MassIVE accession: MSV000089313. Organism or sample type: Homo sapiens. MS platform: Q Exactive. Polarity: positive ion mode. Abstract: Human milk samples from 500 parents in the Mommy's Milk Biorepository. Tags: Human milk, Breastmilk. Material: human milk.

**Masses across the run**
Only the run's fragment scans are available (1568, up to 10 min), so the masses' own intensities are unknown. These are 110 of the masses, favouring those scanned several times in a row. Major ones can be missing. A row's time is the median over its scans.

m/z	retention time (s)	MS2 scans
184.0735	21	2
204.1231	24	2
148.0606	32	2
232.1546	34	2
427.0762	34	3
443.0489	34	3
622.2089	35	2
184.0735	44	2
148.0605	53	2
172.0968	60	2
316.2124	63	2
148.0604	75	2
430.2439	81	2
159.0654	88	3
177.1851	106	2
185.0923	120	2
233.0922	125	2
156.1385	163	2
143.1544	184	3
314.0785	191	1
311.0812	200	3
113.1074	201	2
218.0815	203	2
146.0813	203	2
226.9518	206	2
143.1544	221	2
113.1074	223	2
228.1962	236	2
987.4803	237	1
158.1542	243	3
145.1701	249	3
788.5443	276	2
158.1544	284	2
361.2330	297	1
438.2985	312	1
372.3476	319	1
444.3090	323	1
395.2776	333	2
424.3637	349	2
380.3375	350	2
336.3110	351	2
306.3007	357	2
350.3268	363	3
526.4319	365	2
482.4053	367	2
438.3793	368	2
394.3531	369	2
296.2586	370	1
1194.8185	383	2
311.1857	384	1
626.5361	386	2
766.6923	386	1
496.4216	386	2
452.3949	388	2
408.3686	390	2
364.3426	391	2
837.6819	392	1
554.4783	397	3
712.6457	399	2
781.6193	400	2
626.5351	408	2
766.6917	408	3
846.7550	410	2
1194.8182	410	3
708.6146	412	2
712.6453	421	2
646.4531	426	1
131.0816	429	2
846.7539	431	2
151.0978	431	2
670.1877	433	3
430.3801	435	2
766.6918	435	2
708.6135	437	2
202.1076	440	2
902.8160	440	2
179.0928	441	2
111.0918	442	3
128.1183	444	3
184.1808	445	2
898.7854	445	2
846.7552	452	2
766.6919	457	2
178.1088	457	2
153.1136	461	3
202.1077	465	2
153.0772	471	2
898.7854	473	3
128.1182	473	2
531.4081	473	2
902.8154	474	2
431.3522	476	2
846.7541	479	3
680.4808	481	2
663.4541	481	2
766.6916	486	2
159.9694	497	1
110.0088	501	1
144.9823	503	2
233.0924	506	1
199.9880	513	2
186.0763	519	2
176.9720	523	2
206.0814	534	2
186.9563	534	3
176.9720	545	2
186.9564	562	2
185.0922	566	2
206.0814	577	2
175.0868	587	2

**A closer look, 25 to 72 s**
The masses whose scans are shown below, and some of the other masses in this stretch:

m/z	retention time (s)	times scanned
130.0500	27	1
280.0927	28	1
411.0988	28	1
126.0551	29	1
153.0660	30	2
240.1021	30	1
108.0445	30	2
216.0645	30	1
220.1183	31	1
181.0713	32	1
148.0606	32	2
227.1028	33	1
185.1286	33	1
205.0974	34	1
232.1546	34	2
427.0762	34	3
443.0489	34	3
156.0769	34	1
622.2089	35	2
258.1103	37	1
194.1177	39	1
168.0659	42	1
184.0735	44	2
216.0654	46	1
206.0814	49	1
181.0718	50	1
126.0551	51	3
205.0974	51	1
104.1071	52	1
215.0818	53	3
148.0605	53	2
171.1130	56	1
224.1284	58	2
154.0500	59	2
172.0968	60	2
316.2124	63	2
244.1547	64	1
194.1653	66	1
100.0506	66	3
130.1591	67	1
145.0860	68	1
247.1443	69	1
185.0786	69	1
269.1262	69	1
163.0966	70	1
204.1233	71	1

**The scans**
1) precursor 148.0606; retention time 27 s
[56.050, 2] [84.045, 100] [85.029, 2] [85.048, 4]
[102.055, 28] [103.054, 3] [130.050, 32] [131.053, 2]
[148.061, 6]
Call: glutamic acid, C5H9NO4, [M+H]+, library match (level 2). SMILES NC(CCC(=O)O)C(=O)O. Belongs to Carboxylic acids and derivatives.
Annotated peaks:
- 56.050: C3H6N+ loss of C2H4O4
- 84.045: C4H6NO+ loss of CH2O2 + H2O
- 85.029: C4H5O2+ loss of CH5NO2
- 102.055: C4H8NO2+ loss of CH2O2
- 130.050: C5H8NO3+ loss of H2O
- 148.061: C5H10NO4+ precursor

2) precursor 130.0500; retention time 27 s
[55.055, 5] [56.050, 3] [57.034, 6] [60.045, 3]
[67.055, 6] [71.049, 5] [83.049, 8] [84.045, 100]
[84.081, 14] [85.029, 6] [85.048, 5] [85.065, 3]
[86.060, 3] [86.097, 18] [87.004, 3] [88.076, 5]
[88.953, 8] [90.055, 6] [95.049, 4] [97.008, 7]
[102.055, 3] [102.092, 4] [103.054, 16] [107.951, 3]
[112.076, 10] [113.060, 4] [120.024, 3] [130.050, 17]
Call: Comes out with scan 1, and the two masses fit one molecule, C5H9NO4, as [M+H]+ there and [M+H-H2O]+ here. That would make the ion C5H8NO3+.
Annotated peaks:
- 55.055: C4H7+ loss of CHNO3
- 57.034: C3H5O+ loss of C2H3NO2
- 71.049: C4H7O+ loss of CHNO2
- 84.045: C4H6NO+ loss of CH2O2
- 85.029: C4H5O2+ loss of CH3NO
- 130.050: C5H8NO3+ precursor
Chance of each structure:
- Pyroglutamic acid, O=C1CCC(C(=O)O)N1 as [M+H]+ (8%)
- 4-hydroxy-2,3-dihydro-1H-pyrrole-2-carboxylic acid, O=C(O)C1CC(O)=CN1 as [M+H]+ (6%)
- glutamic acid, NC(CCC(=O)O)C(=O)O as [M+H-H2O]+ (5%)
- 3,4-dihydro-2H-1,4-oxazine-3-carboxylic acid, O=C(O)C1COC=CN1 as [M+H]+ (4%)
- other (77%)

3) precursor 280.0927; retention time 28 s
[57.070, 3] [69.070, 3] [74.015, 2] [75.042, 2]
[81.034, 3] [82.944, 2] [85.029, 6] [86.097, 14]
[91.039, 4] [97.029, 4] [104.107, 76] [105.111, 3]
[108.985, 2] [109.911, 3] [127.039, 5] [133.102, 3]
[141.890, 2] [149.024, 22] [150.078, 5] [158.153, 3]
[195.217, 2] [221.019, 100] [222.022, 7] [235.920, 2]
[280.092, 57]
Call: C8H20NO6P, seen as [M+Na]+; assigned to Glycero-3-phosphocholine, C[N+](C)(C)CCOP(=O)([O-])OCC(O)CO. (p = 0.94).
Annotated peaks:
- 85.029: C4H5O2+
- 86.097: C5H12N+
- 91.039: C3H7O3+
- 104.107: C5H14NO+ choline
- 127.039: C6H7O3+
- 221.019: C5H11NaO6P+ loss of C3H9N
- 280.092: C8H20NNaO6P+ precursor
Chance of each structure for C8H20NO6P [M+Na]+:
- Glycero-3-phosphocholine, C[N+](C)(C)CCOP(=O)([O-])OCC(O)CO (94%)
- other (6%)

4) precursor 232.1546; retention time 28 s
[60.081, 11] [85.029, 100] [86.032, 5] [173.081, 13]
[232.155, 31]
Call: Lipid CAR 4:0 (C11H21NO4, [M+H]+), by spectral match. The spectrum gives chain length, not branching or attachment site.
Annotated peaks:
- 60.081: C3H10N+
- 85.029: C4H5O2+
- 173.081: C8H13O4+ loss of C3H9N
- 232.155: C11H22NO4+ precursor

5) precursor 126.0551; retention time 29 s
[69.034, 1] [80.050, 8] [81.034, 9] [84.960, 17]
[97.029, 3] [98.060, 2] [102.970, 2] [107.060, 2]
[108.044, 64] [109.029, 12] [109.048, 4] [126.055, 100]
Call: Ion formula C6H8NO2+; adduct and structure open. (p = 1.00). Likely class: Phenols.
Annotated peaks:
- 80.050: C5H6N+ loss of CH2O2
- 81.034: C5H5O+ loss of CH3NO
- 108.044: C6H6NO+ loss of H2O
- 109.029: C6H5O2+ loss of NH3
- 126.055: C6H8NO2+ precursor

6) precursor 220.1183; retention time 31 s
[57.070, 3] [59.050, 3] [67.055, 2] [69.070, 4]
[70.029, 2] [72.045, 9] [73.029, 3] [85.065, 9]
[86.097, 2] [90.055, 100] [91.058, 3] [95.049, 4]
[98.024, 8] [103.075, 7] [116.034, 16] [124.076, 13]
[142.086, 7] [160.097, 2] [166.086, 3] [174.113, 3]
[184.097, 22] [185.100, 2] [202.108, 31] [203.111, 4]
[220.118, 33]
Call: Putatively pantothenic acid (C9H17NO5, [M+H]+): O=C(NCCC(=O)O)C(O)C(C)(C)CO. Compound class: Organic oxygen compounds / Organooxygen compounds.
Annotated peaks:
- 57.070: C4H9+
- 59.050: C3H7O+
- 67.055: C5H7+
- 69.070: C5H9+
- 70.029: C3H4NO+
- 72.045: C3H6NO+
- 73.029: C3H5O2+
- 85.065: C5H9O+
- 86.097: C5H12N+
- 90.055: C3H8NO2+
- 95.049: C6H7O+
- 98.024: C4H4NO2+
- 103.075: C5H11O2+
- 116.034: C4H6NO3+
- 124.076: C7H10NO+
- 142.086: C7H12NO2+ loss of C2H6O3
- 160.097: C7H14NO3+ loss of C2H4O2
- 166.086: C9H12NO2+ loss of 3 H2O
- 174.113: C8H16NO3+ loss of CH2O2
- 184.097: C9H14NO3+ loss of 2 H2O
- 202.108: C9H16NO4+ loss of H2O
- 220.118: C9H18NO5+ precursor

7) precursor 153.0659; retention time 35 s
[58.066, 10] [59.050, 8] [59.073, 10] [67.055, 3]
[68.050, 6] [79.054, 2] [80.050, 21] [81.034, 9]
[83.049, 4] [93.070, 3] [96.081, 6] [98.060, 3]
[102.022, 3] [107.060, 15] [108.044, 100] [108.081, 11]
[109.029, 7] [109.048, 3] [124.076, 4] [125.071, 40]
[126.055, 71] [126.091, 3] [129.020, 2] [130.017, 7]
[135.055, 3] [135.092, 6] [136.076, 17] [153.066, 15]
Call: Likely formula C7H8N2O2 ([M+H]+, ion C7H9N2O2+). (p = 0.85).
Annotated peaks:
- 59.050: C3H7O+ loss of C4H2N2O
- 68.050: C4H6N+ loss of C3H3NO2
- 80.050: C5H6N+ loss of C2H3NO2
- 81.034: C5H5O+ loss of C2H4N2O
- 83.049: C5H7O+ loss of C2H2N2O
- 107.060: C6H7N2+ loss of CH2O2
- 108.044: C6H6NO+ loss of CH3NO
- 109.029: C6H5O2+ loss of CH4N2
- 125.071: C6H9N2O+ loss of CO
- 126.055: C6H8NO2+ loss of HCN
- 153.066: C7H9N2O2+ precursor

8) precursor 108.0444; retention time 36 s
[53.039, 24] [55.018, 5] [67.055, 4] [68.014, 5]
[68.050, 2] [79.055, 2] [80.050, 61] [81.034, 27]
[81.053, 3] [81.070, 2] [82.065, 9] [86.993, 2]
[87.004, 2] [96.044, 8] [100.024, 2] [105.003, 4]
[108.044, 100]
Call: Ion formula C6H6NO+; adduct and structure open. (p = 0.99).
Annotated peaks:
- 53.039: C4H5+ loss of C2HNO
- 55.018: C3H3O+ loss of C3H3N
- 68.014: C3H2NO+ loss of C3H4
- 80.050: C5H6N+ loss of CO
- 81.034: C5H5O+ loss of HCN
- 108.044: C6H6NO+ precursor
Chance of each structure:
- 3-amino-4-hydroxycyclohexa-2,5-dien-1-one, NC1=CC(=O)C=CC1O as [M+H-H2O]+ (9%)
- Pyridine-3-carbaldehyde, O=Cc1cccnc1 as [M+H]+ (5%)
- other (86%)

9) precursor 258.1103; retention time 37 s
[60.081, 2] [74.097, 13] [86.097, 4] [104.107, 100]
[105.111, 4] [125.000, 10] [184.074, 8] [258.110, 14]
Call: [M]+ of Glycero-3-phosphocholine (C8H21NO6P); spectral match. C[N+](C)(C)CCOP(=O)(O)OCC(O)CO.
Annotated peaks:
- 60.081: C3H10N+
- 86.097: C5H12N+
- 104.107: C5H14NO+
- 125.000: C2H6O4P+
- 184.074: C5H15NO4P+ loss of C3H6O2
- 258.110: C8H21NO6P+ precursor

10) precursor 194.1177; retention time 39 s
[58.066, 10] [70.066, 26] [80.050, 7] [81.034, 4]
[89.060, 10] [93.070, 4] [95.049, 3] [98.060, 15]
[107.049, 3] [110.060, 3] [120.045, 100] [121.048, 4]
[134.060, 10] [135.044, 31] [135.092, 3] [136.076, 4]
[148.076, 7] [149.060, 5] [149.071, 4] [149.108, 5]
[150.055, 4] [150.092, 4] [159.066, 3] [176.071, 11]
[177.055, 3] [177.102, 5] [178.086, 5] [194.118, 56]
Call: Ion formula C11H16NO2+; adduct and structure open. (p = 1.00).
Annotated peaks:
- 58.066: C3H8N+
- 70.066: C4H8N+
- 80.050: C5H6N+
- 81.034: C5H5O+
- 98.060: C5H8NO+ loss of C6H8O
- 120.045: C7H6NO+ loss of C4H10O
- 134.060: C8H8NO+ loss of C3H8O
- 135.044: C8H7O2+ loss of C3H9N
- 148.076: C9H10NO+ loss of C2H6O
- 149.060: C9H9O2+ loss of C2H7N
- 178.086: C10H12NO2+ loss of CH4
- 194.118: C11H16NO2+ precursor
Chance of each structure for C11H15NO2 [M+H]+:
- Butyl anthranilate, CCCCOC(=O)c1ccccc1N (36%)
- Isobutyl anthranilate, CC(C)COC(=O)c1ccccc1N (8%)
- other (56%)

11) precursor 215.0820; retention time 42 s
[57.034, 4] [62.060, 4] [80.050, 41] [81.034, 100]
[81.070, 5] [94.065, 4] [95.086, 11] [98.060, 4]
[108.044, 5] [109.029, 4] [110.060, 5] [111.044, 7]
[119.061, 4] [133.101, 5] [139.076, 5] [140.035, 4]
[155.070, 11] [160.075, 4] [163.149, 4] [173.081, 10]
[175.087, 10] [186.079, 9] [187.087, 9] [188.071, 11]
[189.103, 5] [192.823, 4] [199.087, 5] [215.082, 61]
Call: Ion formula C12H11N2O2+; adduct and structure open. (p = 0.98).
Annotated peaks:
- 57.034: C3H5O+
- 80.050: C5H6N+
- 81.034: C5H5O+
- 94.065: C6H8N+
- 108.044: C6H6NO+
- 109.029: C6H5O2+
- 110.060: C6H8NO+
- 111.044: C6H7O2+
- 160.075: C10H10NO+ loss of C2HNO
- 187.087: C11H11N2O+ loss of CO
- 188.071: C11H10NO2+ loss of HCN
- 215.082: C12H11N2O2+ precursor

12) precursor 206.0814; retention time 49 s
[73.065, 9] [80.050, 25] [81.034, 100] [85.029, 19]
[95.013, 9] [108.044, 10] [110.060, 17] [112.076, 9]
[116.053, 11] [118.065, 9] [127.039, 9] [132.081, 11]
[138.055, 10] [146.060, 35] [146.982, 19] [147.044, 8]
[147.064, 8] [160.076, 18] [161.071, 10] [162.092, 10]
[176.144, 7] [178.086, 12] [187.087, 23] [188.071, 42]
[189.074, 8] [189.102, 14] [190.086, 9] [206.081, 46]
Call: Ion formula C11H12NO3+; adduct and structure open. (p = 0.99).
Annotated peaks:
- 80.050: C5H6N+
- 81.034: C5H5O+
- 85.029: C4H5O2+
- 95.013: C5H3O2+
- 108.044: C6H6NO+ loss of C5H6O2
- 110.060: C6H8NO+ loss of C5H4O2
- 118.065: C8H8N+ loss of C3H4O3
- 127.039: C6H7O3+ loss of C5H5N
- 132.081: C9H10N+ loss of C2H2O3
- 138.055: C7H8NO2+ loss of C4H4O
- 146.060: C9H8NO+ loss of C2H4O2
- 147.044: C9H7O2+ loss of C2H5NO
- 160.076: C10H10NO+ loss of CH2O2
- 162.092: C10H12NO+ loss of CO2
- 178.086: C10H12NO2+ loss of CO
- 188.071: C11H10NO2+ loss of H2O
- 206.081: C11H12NO3+ precursor

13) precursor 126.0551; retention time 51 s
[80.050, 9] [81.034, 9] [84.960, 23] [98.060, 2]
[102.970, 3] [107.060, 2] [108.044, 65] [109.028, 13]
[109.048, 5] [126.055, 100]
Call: Likely formula C6H7NO2 ([M+H]+, ion C6H8NO2+). (p = 0.96). Likely class: Phenols.
Annotated peaks:
- 80.050: C5H6N+ loss of CH2O2
- 81.034: C5H5O+ loss of CH3NO
- 108.044: C6H6NO+ loss of H2O
- 109.028: C6H5O2+ loss of NH3
- 126.055: C6H8NO2+ precursor
Chance of each structure for C6H7NO2 [M+H]+:
- 4-aminobenzene-1,3-diol, Nc1ccc(O)cc1O (6%)
- 4-Aminocatechol, Nc1ccc(O)c(O)c1 (6%)
- 3-aminobenzene-1,2-diol, Nc1cccc(O)c1O (6%)
- 2-aminobenzene-1,3-diol, Nc1c(O)cccc1O (5%)
- aminohydroquinone, Nc1cc(O)ccc1O (4%)
- other (73%)

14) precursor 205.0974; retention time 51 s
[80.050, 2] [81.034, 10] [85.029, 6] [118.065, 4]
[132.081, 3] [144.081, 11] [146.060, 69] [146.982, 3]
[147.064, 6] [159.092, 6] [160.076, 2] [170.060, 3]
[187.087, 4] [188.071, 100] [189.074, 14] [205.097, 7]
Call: Level 2: Tryptophan | C11H12N2O2 | [M+H]+ | NC(Cc1c[nH]c2ccccc12)C(=O)O The spectrum does not separate it from O=C(O)CNCc1c[nH]c2ccccc12. Compound class: Organoheterocyclic compounds > Indoles and derivatives.
Annotated peaks:
- 118.065: C8H8N+ loss of C3H5NO2
- 132.081: C9H10N+ loss of C2H3NO2
- 144.081: C10H10N+ loss of CH3NO2
- 146.060: C9H8NO+ loss of C2H5NO
- 159.092: C10H11N2+ loss of CH2O2
- 160.076: C10H10NO+ loss of CH3NO
- 170.060: C11H8NO+ loss of H2O + NH3
- 188.071: C11H10NO2+ loss of NH3
- 205.097: C11H13N2O2+ precursor

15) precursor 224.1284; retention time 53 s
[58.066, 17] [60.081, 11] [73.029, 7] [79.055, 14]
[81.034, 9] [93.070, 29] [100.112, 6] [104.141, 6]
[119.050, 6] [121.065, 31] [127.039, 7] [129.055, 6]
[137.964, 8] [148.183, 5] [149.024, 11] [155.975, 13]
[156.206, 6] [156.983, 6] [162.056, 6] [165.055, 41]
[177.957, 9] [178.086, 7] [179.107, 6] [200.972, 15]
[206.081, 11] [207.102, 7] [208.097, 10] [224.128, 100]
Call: Ion formula C12H18NO3+; adduct and structure open. (p = 1.00).
Annotated peaks:
- 58.066: C3H8N+
- 60.081: C3H10N+
- 73.029: C3H5O2+
- 79.055: C6H7+
- 81.034: C5H5O+
- 93.070: C7H9+
- 100.112: C6H14N+
- 119.050: C8H7O+
- 121.065: C8H9O+
- 127.039: C6H7O3+ loss of C6H11N
- 129.055: C6H9O3+ loss of C6H9N
- 165.055: C9H9O3+ loss of C3H9N
- 178.086: C10H12NO2+ loss of C2H6O
- 179.107: C11H15O2+ loss of CH3NO
- 207.102: C12H15O3+ loss of NH3
- 208.097: C11H14NO3+ loss of CH4
- 224.128: C12H18NO3+ precursor

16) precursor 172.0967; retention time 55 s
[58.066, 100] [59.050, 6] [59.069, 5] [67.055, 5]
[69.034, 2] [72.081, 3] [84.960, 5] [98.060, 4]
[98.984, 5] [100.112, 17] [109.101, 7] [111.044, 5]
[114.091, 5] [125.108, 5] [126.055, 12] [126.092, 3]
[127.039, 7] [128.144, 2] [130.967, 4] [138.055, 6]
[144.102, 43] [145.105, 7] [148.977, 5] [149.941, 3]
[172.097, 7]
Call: Best ion formula, uncertain: C8H14NO3+. (p = 0.63).
Annotated peaks:
- 58.066: C3H8N+
- 59.050: C3H7O+
- 67.055: C5H7+
- 100.112: C6H14N+ loss of C2O3
- 111.044: C6H7O2+ loss of C2H7NO
- 114.091: C6H12NO+ loss of C2H2O2
- 126.055: C6H8NO2+ loss of C2H6O
- 127.039: C6H7O3+ loss of C2H7N
- 138.055: C7H8NO2+
- 144.102: C7H14NO2+ loss of CO
- 172.097: C8H14NO3+ precursor

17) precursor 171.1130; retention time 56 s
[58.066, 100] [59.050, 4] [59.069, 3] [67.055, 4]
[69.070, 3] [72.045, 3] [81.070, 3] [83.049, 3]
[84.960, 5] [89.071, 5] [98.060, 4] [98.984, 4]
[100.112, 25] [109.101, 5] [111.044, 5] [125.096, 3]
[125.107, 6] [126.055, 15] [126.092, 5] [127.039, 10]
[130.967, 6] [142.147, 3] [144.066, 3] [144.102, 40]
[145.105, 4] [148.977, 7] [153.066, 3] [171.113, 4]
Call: Ion formula C8H15N2O2+; adduct and structure open. (p = 0.99).
Annotated peaks:
- 58.066: C3H8N+
- 59.050: C3H7O+
- 89.071: C3H9N2O+ loss of C5H6O
- 100.112: C6H14N+ loss of C2HNO2
- 111.044: C6H7O2+ loss of C2H8N2
- 125.107: C7H13N2+ loss of CH2O2
- 126.055: C6H8NO2+ loss of C2H7N
- 126.092: C7H12NO+ loss of CH3NO
- 144.102: C7H14NO2+ loss of HCN
- 171.113: C8H15N2O2+ precursor

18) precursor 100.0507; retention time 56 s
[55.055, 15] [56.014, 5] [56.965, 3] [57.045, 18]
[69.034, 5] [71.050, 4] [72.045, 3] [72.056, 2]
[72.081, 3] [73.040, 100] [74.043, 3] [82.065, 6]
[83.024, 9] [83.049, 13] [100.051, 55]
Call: Likely formula C3H5N3O ([M+H]+, ion C3H6N3O+). (p = 0.98).
Annotated peaks:
- 56.014: C2H2NO+ loss of CH4N2
- 57.045: C2H5N2+ loss of HNCO
- 73.040: C2H5N2O+ loss of HCN
- 83.024: C3H3N2O+ loss of NH3
- 100.051: C3H6N3O+ precursor
Chance of each structure for C3H5N3O [M+H]+:
- cyanomethylurea, N#CCNC(N)=O (13%)
- 5-amino-1H-imidazol-4-ol, Nc1[nH]cnc1O (7%)
- N=C1OC(=N)C1N (in silico) (6%)
- 4-amino-1,3-dihydroimidazol-2-one, Nc1c[nH]c(=O)[nH]1 (5%)
- 2,5-dihydro-1H-1,3,5-triazin-6-one, O=C1NC=NCN1 (5%)
- other (64%)

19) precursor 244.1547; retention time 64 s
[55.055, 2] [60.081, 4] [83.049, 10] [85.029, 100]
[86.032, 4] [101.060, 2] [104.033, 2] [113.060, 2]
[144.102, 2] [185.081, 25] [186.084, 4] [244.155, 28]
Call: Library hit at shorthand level: CAR 5:1 | C12H22NO4 | [M]+.
Annotated peaks:
- 60.081: C3H10N+
- 83.049: C5H7O+
- 85.029: C4H5O2+
- 101.060: C5H9O2+
- 144.102: C7H14NO2+
- 185.081: C9H13O4+ loss of C3H9N
- 244.155: C12H22NO4+ precursor

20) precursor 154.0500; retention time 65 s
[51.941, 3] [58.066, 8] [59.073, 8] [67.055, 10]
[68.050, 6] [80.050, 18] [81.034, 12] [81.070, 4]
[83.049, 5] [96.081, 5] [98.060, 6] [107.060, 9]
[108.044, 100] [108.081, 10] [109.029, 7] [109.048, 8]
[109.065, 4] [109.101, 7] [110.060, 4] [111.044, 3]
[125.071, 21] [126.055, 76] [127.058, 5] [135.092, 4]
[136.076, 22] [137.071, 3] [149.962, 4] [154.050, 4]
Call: Likely formula C7H7NO3 ([M+H]+, ion C7H8NO3+). (p = 0.81).
Annotated peaks:
- 67.055: C5H7+ loss of C2HNO3
- 68.050: C4H6N+ loss of C3H2O3
- 80.050: C5H6N+ loss of C2H2O3
- 81.034: C5H5O+ loss of C2H3NO2
- 83.049: C5H7O+ loss of C2HNO2
- 98.060: C5H8NO+ loss of C2O2
- 108.044: C6H6NO+ loss of CH2O2
- 109.029: C6H5O2+ loss of CH3NO
- 110.060: C6H8NO+ loss of CO2
- 126.055: C6H8NO2+ loss of CO
- 154.050: C7H8NO3+ precursor

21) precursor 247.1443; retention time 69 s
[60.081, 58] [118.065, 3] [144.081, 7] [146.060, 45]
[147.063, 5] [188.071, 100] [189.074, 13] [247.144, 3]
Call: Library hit: Hypaphorine; C14H18N2O2; [M+H]+; C[N+](C)(C)C(Cc1c[nH]c2ccccc12)C(=O)[O-]. (Carboxylic acids and derivatives).
Annotated peaks:
- 60.081: C3H10N+ protonated trimethylamine
- 118.065: C8H8N+
- 144.081: C10H10N+
- 146.060: C9H8NO+
- 188.071: C11H10NO2+ loss of C3H9N
- 247.144: C14H19N2O2+ precursor

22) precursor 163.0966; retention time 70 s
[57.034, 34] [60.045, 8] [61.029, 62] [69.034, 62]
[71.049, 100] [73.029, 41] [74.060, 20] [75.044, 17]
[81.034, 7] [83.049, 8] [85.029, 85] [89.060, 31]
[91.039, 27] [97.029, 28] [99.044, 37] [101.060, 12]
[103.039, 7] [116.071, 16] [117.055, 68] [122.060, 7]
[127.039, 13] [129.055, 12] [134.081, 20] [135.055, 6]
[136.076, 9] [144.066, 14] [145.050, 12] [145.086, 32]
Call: Level 4: C7H15O4+.
Annotated peaks:
- 57.034: C3H5O+
- 61.029: C2H5O2+
- 69.034: C4H5O+
- 71.049: C4H7O+ loss of C3H8O3
- 73.029: C3H5O2+ loss of C4H10O2
- 75.044: C3H7O2+ loss of C4H8O2
- 81.034: C5H5O+
- 83.049: C5H7O+
- 85.029: C4H5O2+
- 89.060: C4H9O2+ loss of C3H6O2
- 91.039: C3H7O3+ loss of C4H8O
- 97.029: C5H5O2+
- 99.044: C5H7O2+
- 101.060: C5H9O2+ loss of C2H6O2
- 103.039: C4H7O3+ loss of C3H8O
- 117.055: C5H9O3+ loss of C2H6O
- 129.055: C6H9O3+
- 145.086: C7H13O3+ loss of H2O

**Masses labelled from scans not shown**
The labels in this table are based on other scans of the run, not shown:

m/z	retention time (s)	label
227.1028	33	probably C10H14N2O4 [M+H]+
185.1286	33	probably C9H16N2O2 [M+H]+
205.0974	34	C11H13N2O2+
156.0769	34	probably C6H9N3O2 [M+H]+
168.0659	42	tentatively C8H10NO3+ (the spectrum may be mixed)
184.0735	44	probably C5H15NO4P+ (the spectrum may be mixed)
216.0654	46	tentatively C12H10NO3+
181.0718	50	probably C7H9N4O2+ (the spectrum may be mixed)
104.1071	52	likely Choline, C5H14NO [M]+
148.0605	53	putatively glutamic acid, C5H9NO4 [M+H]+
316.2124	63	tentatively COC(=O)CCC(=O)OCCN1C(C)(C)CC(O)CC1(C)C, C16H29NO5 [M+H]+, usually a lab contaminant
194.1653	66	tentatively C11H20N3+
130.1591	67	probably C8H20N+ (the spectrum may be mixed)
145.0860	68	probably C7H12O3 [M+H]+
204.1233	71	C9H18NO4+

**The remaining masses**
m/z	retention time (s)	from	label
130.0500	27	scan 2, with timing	probably [M+H-H2O]+ of the molecule that gives 148.0606 (putatively glutamic acid)
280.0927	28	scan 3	Glycero-3-phosphocholine, C8H20NO6P [M+Na]+
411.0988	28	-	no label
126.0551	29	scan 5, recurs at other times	C6H8NO2+ (perhaps background, or a peak's tail)
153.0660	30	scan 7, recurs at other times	probably C7H8N2O2 [M+H]+ (perhaps background, or a peak's tail)
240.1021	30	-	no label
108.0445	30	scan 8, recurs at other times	C6H6NO+ (perhaps background, or a peak's tail)
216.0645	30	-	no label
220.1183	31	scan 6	putatively pantothenic acid, C9H17NO5 [M+H]+
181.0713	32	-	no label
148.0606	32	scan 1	putatively glutamic acid, C5H9NO4 [M+H]+
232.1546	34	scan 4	putatively CAR 4:0, C11H21NO4 [M+H]+
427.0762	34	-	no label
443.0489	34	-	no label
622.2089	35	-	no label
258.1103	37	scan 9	putatively Glycero-3-phosphocholine, C8H21NO6P [M]+
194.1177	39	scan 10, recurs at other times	C11H16NO2+ (perhaps background, or a peak's tail)
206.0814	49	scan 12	C11H12NO3+
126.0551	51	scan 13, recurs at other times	probably C6H7NO2 [M+H]+ (perhaps background, or a peak's tail)
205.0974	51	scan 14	putatively Tryptophan or an isomer, C11H12N2O2 [M+H]+
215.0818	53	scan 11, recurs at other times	C12H11N2O2+ (perhaps background, or a peak's tail)
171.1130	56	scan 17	C8H15N2O2+
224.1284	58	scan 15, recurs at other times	C12H18NO3+ (perhaps background, or a peak's tail)
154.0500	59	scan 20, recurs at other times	probably C7H7NO3 [M+H]+ (perhaps background, or a peak's tail)
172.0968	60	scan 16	tentatively C8H14NO3+
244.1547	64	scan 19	putatively CAR 5:1, C12H22NO4 [M]+
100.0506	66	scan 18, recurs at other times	probably C3H5N3O [M+H]+ (perhaps background, or a peak's tail)
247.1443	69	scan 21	putatively Hypaphorine, C14H18N2O2 [M+H]+
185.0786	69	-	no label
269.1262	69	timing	probably [M+Na]+ of the molecule that gives 247.1443 (putatively Hypaphorine)
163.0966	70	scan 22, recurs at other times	C7H15O4+ (perhaps background, or a peak's tail)

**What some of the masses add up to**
- At 32 s, 2 masses probably come from one molecule, putatively glutamic acid (C5H9NO4): 148.0606 [M+H]+ and 130.0500 [M+H-H2O]+.
- At 69 s, 2 masses probably come from one molecule, putatively Hypaphorine (C14H18N2O2): 247.1443 [M+H]+ and 269.1262 [M+Na]+.